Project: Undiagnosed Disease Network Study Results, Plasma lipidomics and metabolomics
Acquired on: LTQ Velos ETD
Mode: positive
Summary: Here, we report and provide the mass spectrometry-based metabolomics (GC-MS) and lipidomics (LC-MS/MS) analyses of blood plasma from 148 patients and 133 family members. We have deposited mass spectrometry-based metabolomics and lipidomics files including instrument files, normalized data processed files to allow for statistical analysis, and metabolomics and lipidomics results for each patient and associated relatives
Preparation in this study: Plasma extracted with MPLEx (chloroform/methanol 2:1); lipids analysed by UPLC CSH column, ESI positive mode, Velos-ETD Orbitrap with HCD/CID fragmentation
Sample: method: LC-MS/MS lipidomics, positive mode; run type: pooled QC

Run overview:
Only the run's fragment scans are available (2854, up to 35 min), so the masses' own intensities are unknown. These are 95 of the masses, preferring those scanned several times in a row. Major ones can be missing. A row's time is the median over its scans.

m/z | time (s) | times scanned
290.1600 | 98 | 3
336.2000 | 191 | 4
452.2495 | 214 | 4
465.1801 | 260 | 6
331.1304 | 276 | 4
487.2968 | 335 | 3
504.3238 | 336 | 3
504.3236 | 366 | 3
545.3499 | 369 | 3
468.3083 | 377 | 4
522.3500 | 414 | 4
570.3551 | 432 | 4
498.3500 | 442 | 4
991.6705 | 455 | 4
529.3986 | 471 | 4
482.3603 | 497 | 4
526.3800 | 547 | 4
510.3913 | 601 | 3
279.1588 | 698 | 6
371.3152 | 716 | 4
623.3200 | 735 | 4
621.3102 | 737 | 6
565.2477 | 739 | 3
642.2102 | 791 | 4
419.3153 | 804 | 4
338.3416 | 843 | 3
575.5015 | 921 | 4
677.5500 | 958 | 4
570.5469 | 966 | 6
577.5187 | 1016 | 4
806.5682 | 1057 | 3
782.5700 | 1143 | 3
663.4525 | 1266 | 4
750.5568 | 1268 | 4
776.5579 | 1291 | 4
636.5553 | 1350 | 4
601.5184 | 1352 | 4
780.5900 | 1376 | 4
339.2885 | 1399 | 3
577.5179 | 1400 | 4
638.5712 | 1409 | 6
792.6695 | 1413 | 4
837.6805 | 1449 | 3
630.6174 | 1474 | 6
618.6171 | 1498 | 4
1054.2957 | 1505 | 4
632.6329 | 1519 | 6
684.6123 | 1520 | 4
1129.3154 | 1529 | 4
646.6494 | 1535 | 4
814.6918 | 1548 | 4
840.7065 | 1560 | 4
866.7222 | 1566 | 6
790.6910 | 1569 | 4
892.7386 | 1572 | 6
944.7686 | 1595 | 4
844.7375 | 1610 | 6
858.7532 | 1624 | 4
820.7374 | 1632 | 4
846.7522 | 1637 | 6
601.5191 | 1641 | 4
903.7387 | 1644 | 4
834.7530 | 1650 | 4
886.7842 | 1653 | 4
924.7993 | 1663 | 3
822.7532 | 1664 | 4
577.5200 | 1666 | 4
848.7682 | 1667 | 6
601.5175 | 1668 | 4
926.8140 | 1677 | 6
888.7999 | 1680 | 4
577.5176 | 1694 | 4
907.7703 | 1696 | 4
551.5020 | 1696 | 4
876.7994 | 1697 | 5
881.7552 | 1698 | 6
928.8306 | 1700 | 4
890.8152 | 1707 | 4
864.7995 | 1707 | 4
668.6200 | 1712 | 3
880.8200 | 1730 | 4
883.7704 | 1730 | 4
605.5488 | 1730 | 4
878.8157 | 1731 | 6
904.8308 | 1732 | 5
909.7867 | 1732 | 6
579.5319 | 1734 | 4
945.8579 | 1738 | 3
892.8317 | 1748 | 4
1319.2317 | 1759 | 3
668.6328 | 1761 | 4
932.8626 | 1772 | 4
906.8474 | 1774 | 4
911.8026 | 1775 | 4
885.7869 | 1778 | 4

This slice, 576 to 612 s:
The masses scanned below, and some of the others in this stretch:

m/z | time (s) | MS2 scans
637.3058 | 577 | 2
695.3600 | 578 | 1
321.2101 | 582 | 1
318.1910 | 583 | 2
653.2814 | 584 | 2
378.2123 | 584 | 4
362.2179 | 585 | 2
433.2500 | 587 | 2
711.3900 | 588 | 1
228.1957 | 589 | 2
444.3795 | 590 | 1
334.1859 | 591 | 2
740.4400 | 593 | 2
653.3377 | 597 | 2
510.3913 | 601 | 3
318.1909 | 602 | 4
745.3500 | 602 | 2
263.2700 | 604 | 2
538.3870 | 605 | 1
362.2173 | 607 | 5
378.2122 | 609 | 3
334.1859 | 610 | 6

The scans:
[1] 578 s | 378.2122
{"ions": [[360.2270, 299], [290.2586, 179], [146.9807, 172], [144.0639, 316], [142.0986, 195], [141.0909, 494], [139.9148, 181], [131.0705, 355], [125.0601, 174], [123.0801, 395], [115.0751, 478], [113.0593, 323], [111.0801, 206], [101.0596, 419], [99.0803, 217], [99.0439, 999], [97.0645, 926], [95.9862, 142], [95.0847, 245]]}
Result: Tentative composition C17H32NO8+. A better scan would help confirm this. Estimated probability 0.70.
Peaks:
  95.0847 C7H11+
  97.0645 C6H9O+
  99.0439 C5H7O2+
  99.0803 C6H11O+
  101.0596 C5H9O2+
  111.0801 C7H11O+
  113.0593 C6H9O2+
  115.0751 C6H11O2+
  123.0801 C8H11O+
  125.0601 C7H9O2+
  131.0705 C6H11O3+
  141.0909 C8H13O2+
  146.9807 C3HNO6+•

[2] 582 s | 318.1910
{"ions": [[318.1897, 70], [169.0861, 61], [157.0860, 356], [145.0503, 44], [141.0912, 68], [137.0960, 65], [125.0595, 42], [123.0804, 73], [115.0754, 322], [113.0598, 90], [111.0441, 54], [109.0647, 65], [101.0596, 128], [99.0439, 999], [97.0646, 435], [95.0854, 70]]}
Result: Likely formula C15H24O6 ([M+NH4]+, ion C15H28NO6+). Estimated probability 0.88.
Peaks:
  95.0854 C7H11+
  97.0646 C6H9O+
  99.0439 C5H7O2+
  101.0596 C5H9O2+
  109.0647 C7H9O+
  111.0441 C6H7O2+
  113.0598 C6H9O2+
  115.0754 C6H11O2+
  123.0804 C8H11O+ (C7H17NO5 lost)
  125.0595 C7H9O2+ (C8H19NO4 lost)
  137.0960 C9H13O+ (C6H15NO5 lost)
  141.0912 C8H13O2+ (C7H15NO4 lost)
  145.0503 C6H9O4+ (C9H19NO2 lost)
  157.0860 C8H13O3+ (C7H15NO3 lost)
  169.0861 C9H13O3+ (C6H15NO3 lost)
  318.1897 precursor
Candidates for C15H24O6 [M+NH4]+, with the chance of each:
  CC=COC1C(C2COC(C)(C)O2)OC2OC(C)(C)OC21: 0.11
  something else: 0.89

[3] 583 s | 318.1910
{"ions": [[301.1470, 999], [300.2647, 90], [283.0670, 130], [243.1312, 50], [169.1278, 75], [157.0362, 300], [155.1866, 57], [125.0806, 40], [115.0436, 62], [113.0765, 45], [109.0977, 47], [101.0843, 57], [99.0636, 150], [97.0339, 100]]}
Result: Ion formula C15H28NO6+; adduct and structure open. A better scan would help confirm this. Much of the strong signal is not assigned to this ion.

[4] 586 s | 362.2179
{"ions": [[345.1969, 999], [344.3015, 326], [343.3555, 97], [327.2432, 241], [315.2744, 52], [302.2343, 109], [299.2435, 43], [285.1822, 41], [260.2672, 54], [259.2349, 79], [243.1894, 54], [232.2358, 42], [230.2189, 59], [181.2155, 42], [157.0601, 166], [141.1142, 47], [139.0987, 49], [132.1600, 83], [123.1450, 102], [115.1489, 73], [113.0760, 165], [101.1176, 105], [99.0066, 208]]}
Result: Ion formula C17H32NO7+; adduct and structure open. A better scan would help confirm this. Much of the strong signal is not assigned to this ion.

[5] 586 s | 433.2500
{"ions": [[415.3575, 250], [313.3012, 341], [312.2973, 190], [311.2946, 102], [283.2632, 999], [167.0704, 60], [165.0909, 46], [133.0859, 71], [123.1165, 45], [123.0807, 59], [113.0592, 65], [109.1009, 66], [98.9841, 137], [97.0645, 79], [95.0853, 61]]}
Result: By mass alone: 133.0859 C6H13O3+, 123.0807 C8H11O+, 109.1009 C8H13+, 97.0645 C6H9O+, 95.0853 C7H11+. No confident formula. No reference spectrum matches.

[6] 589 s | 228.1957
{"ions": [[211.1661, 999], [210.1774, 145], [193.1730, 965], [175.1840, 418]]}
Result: Tentative composition C13H26NO2+. Much of the strong signal is not assigned to this ion.

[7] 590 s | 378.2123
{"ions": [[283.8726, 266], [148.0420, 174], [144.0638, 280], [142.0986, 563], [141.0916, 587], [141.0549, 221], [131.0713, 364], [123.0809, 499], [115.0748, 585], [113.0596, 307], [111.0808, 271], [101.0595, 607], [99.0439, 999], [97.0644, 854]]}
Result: Tentative composition C17H32NO8+. A better scan would help confirm this. Estimated probability 0.73.
Peaks:
  97.0644 C6H9O+
  99.0439 C5H7O2+
  101.0595 C5H9O2+
  111.0808 C7H11O+
  113.0596 C6H9O2+
  115.0748 C6H11O2+
  123.0809 C8H11O+
  141.0549 C7H9O3+
  141.0916 C8H13O2+

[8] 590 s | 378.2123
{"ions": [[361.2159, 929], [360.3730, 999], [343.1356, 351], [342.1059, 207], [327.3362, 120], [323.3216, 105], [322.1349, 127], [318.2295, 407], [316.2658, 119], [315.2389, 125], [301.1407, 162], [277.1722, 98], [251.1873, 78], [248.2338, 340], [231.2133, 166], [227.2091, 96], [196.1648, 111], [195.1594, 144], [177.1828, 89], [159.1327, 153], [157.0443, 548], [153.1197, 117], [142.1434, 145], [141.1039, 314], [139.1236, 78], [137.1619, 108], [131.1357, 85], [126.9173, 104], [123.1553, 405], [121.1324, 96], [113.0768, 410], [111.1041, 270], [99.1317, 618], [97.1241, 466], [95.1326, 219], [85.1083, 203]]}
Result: Tentative composition C17H32NO8+. A better scan would help confirm this. Much of the strong signal is not assigned to this ion.

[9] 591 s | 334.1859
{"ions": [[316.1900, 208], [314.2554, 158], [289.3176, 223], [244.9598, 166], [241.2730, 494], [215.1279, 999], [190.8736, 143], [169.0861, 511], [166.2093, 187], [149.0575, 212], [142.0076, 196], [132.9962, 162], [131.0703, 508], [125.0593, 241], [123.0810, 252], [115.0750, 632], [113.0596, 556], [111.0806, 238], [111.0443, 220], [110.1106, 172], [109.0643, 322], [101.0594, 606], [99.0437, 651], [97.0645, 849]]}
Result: Tentative composition C15H28NO7+. This spectrum alone may not be enough to confirm it. Estimated probability 0.79.
Peaks:
  97.0645 C6H9O+
  99.0437 C5H7O2+
  101.0594 C5H9O2+
  109.0643 C7H9O+
  111.0443 C6H7O2+
  111.0806 C7H11O+
  113.0596 C6H9O2+
  115.0750 C6H11O2+
  123.0810 C8H11O+
  125.0593 C7H9O2+
  131.0703 C6H11O3+
  169.0861 C9H13O3+ (C6H15NO4 lost)
  215.1279 C11H19O4+ (C4H9NO3 lost)

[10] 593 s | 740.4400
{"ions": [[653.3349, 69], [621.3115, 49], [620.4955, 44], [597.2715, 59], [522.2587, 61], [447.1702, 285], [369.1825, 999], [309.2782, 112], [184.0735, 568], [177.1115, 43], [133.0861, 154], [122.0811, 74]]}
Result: By mass alone: 133.0861 C6H13O3+, 122.0811 C4H12NO3+. Often a marker: 133.0861 (polyethylene glycol unit); isomers are possible. No confident formula. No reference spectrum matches.

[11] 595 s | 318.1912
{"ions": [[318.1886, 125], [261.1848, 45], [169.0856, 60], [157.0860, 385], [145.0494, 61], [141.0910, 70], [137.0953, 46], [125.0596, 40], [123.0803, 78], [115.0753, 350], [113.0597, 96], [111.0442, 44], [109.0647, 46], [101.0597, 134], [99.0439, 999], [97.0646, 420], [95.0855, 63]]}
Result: Likely formula C15H24O6 ([M+NH4]+, ion C15H28NO6+). Estimated probability 0.87.
Peaks:
  95.0855 C7H11+
  97.0646 C6H9O+
  99.0439 C5H7O2+
  101.0597 C5H9O2+
  109.0647 C7H9O+
  111.0442 C6H7O2+
  113.0597 C6H9O2+
  115.0753 C6H11O2+
  123.0803 C8H11O+ (C7H17NO5 lost)
  125.0596 C7H9O2+ (C8H19NO4 lost)
  137.0953 C9H13O+ (C6H15NO5 lost)
  141.0910 C8H13O2+ (C7H15NO4 lost)
  145.0494 C6H9O4+ (C9H19NO2 lost)
  157.0860 C8H13O3+ (C7H15NO3 lost)
  169.0856 C9H13O3+ (C6H15NO3 lost)
  318.1886 precursor
Candidates for C15H24O6 [M+NH4]+, with the chance of each:
  CC=COC1C(C2COC(C)(C)O2)OC2OC(C)(C)OC21: 0.11
  something else: 0.89

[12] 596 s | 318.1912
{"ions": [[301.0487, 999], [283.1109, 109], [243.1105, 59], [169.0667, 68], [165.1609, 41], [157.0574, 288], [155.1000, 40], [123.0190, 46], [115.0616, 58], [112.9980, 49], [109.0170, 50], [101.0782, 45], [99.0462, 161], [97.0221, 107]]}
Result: Ion formula C15H28NO6+; adduct and structure open. A better scan would help confirm this. Much of the strong signal is not assigned to this ion.

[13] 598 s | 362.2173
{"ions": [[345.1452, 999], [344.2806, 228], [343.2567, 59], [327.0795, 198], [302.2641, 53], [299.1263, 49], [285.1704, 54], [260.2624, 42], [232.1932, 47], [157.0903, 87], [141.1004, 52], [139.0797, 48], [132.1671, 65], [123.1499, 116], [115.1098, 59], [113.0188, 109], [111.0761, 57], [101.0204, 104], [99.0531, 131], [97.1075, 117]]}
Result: Ion formula C17H32NO7+; adduct and structure open. A better scan would help confirm this. Much of the strong signal is not assigned to this ion.

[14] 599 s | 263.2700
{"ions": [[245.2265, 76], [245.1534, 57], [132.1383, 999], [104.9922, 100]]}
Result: Tentative composition C14H35N2O2+. Estimated probability 0.74.
Peaks:
  132.1383 C7H18NO+ (C7H17NO lost)

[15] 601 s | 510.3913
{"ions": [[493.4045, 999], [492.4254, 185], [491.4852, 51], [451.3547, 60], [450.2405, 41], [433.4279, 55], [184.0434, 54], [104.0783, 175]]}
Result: Tentative composition C26H57NO6P+. A better scan would help confirm this. Much of the strong signal is not assigned to this ion.

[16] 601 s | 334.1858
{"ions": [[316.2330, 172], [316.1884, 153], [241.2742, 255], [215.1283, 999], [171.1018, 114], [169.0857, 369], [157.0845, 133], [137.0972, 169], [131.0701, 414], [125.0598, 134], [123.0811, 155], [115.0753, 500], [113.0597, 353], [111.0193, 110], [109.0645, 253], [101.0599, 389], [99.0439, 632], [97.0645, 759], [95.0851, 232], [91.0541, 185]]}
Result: Tentative composition C15H28NO7+. This spectrum alone may not be enough to confirm it. Estimated probability 0.80.
Peaks:
  91.0541 C7H7+
  95.0851 C7H11+
  97.0645 C6H9O+
  99.0439 C5H7O2+
  101.0599 C5H9O2+
  109.0645 C7H9O+
  113.0597 C6H9O2+
  115.0753 C6H11O2+
  123.0811 C8H11O+
  125.0598 C7H9O2+
  131.0701 C6H11O3+
  169.0857 C9H13O3+ (C6H15NO4 lost)
  171.1018 C9H15O3+ (C6H13NO4 lost)
  215.1283 C11H19O4+ (C4H9NO3 lost)

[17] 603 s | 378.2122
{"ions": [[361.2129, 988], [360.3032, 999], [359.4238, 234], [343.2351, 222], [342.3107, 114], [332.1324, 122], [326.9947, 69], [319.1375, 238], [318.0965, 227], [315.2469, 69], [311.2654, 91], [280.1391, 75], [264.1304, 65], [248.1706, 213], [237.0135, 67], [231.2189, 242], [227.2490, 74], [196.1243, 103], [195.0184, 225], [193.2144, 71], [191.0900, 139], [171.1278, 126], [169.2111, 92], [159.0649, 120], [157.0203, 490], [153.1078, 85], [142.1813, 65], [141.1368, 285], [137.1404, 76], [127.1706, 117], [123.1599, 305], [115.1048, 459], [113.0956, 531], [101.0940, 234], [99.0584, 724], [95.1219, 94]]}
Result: Tentative composition C17H32NO8+. A better scan would help confirm this. Much of the strong signal is not assigned to this ion.

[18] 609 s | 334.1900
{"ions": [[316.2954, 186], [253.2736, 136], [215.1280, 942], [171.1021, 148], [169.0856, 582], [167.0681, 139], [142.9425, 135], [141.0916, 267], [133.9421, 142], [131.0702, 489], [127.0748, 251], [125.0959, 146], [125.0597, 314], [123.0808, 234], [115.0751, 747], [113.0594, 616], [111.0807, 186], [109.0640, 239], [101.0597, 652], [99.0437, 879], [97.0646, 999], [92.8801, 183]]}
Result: By mass alone: 171.1021 C9H15O3+, 131.0702 C6H11O3+, 125.0959 C8H13O+, 125.0597 C7H9O2+, 123.0808 C8H11O+, 115.0751 C6H11O2+, 113.0594 C6H9O2+, 111.0807 C7H11O+, 101.0597 C5H9O2+, 99.0437 C5H7O2+, 97.0646 C6H9O+. No confident formula. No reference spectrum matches.

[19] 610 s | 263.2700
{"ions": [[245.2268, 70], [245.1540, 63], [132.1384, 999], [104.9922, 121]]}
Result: Tentative composition C14H35N2O2+. Estimated probability 0.74.
Peaks:
  132.1384 C7H18NO+ (C7H17NO lost)

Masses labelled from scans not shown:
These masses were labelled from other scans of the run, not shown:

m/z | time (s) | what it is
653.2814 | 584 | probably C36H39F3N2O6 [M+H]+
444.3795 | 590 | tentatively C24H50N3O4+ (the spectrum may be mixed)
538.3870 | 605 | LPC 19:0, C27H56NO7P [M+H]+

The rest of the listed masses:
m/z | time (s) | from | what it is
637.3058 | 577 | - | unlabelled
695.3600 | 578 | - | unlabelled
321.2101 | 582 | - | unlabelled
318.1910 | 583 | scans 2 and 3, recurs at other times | probably C15H24O6 [M+NH4]+ (perhaps background, or a peak's tail)
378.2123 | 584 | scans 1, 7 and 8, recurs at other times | tentatively C17H32NO8+ (perhaps background, or a peak's tail)
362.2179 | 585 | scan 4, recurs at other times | probably C17H32NO7+ (the spectrum may be mixed) (perhaps background, or a peak's tail)
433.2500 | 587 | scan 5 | unlabelled
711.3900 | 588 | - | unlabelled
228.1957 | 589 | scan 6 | tentatively C13H26NO2+ (the spectrum may be mixed)
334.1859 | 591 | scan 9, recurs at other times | tentatively C15H28NO7+ (perhaps background, or a peak's tail)
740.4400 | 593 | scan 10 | unlabelled
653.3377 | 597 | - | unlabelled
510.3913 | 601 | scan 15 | tentatively C26H57NO6P+ (the spectrum may be mixed)
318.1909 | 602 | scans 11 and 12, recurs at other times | probably C15H24O6 [M+NH4]+ (perhaps background, or a peak's tail)
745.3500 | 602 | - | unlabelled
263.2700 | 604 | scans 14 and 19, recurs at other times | tentatively C14H35N2O2+ (perhaps background, or a peak's tail)
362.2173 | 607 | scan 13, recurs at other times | probably C17H32NO7+ (the spectrum may be mixed) (perhaps background, or a peak's tail)
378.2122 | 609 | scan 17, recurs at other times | tentatively C17H32NO8+ (the spectrum may be mixed) (perhaps background, or a peak's tail)
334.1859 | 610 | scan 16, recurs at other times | tentatively C15H28NO7+ (perhaps background, or a peak's tail)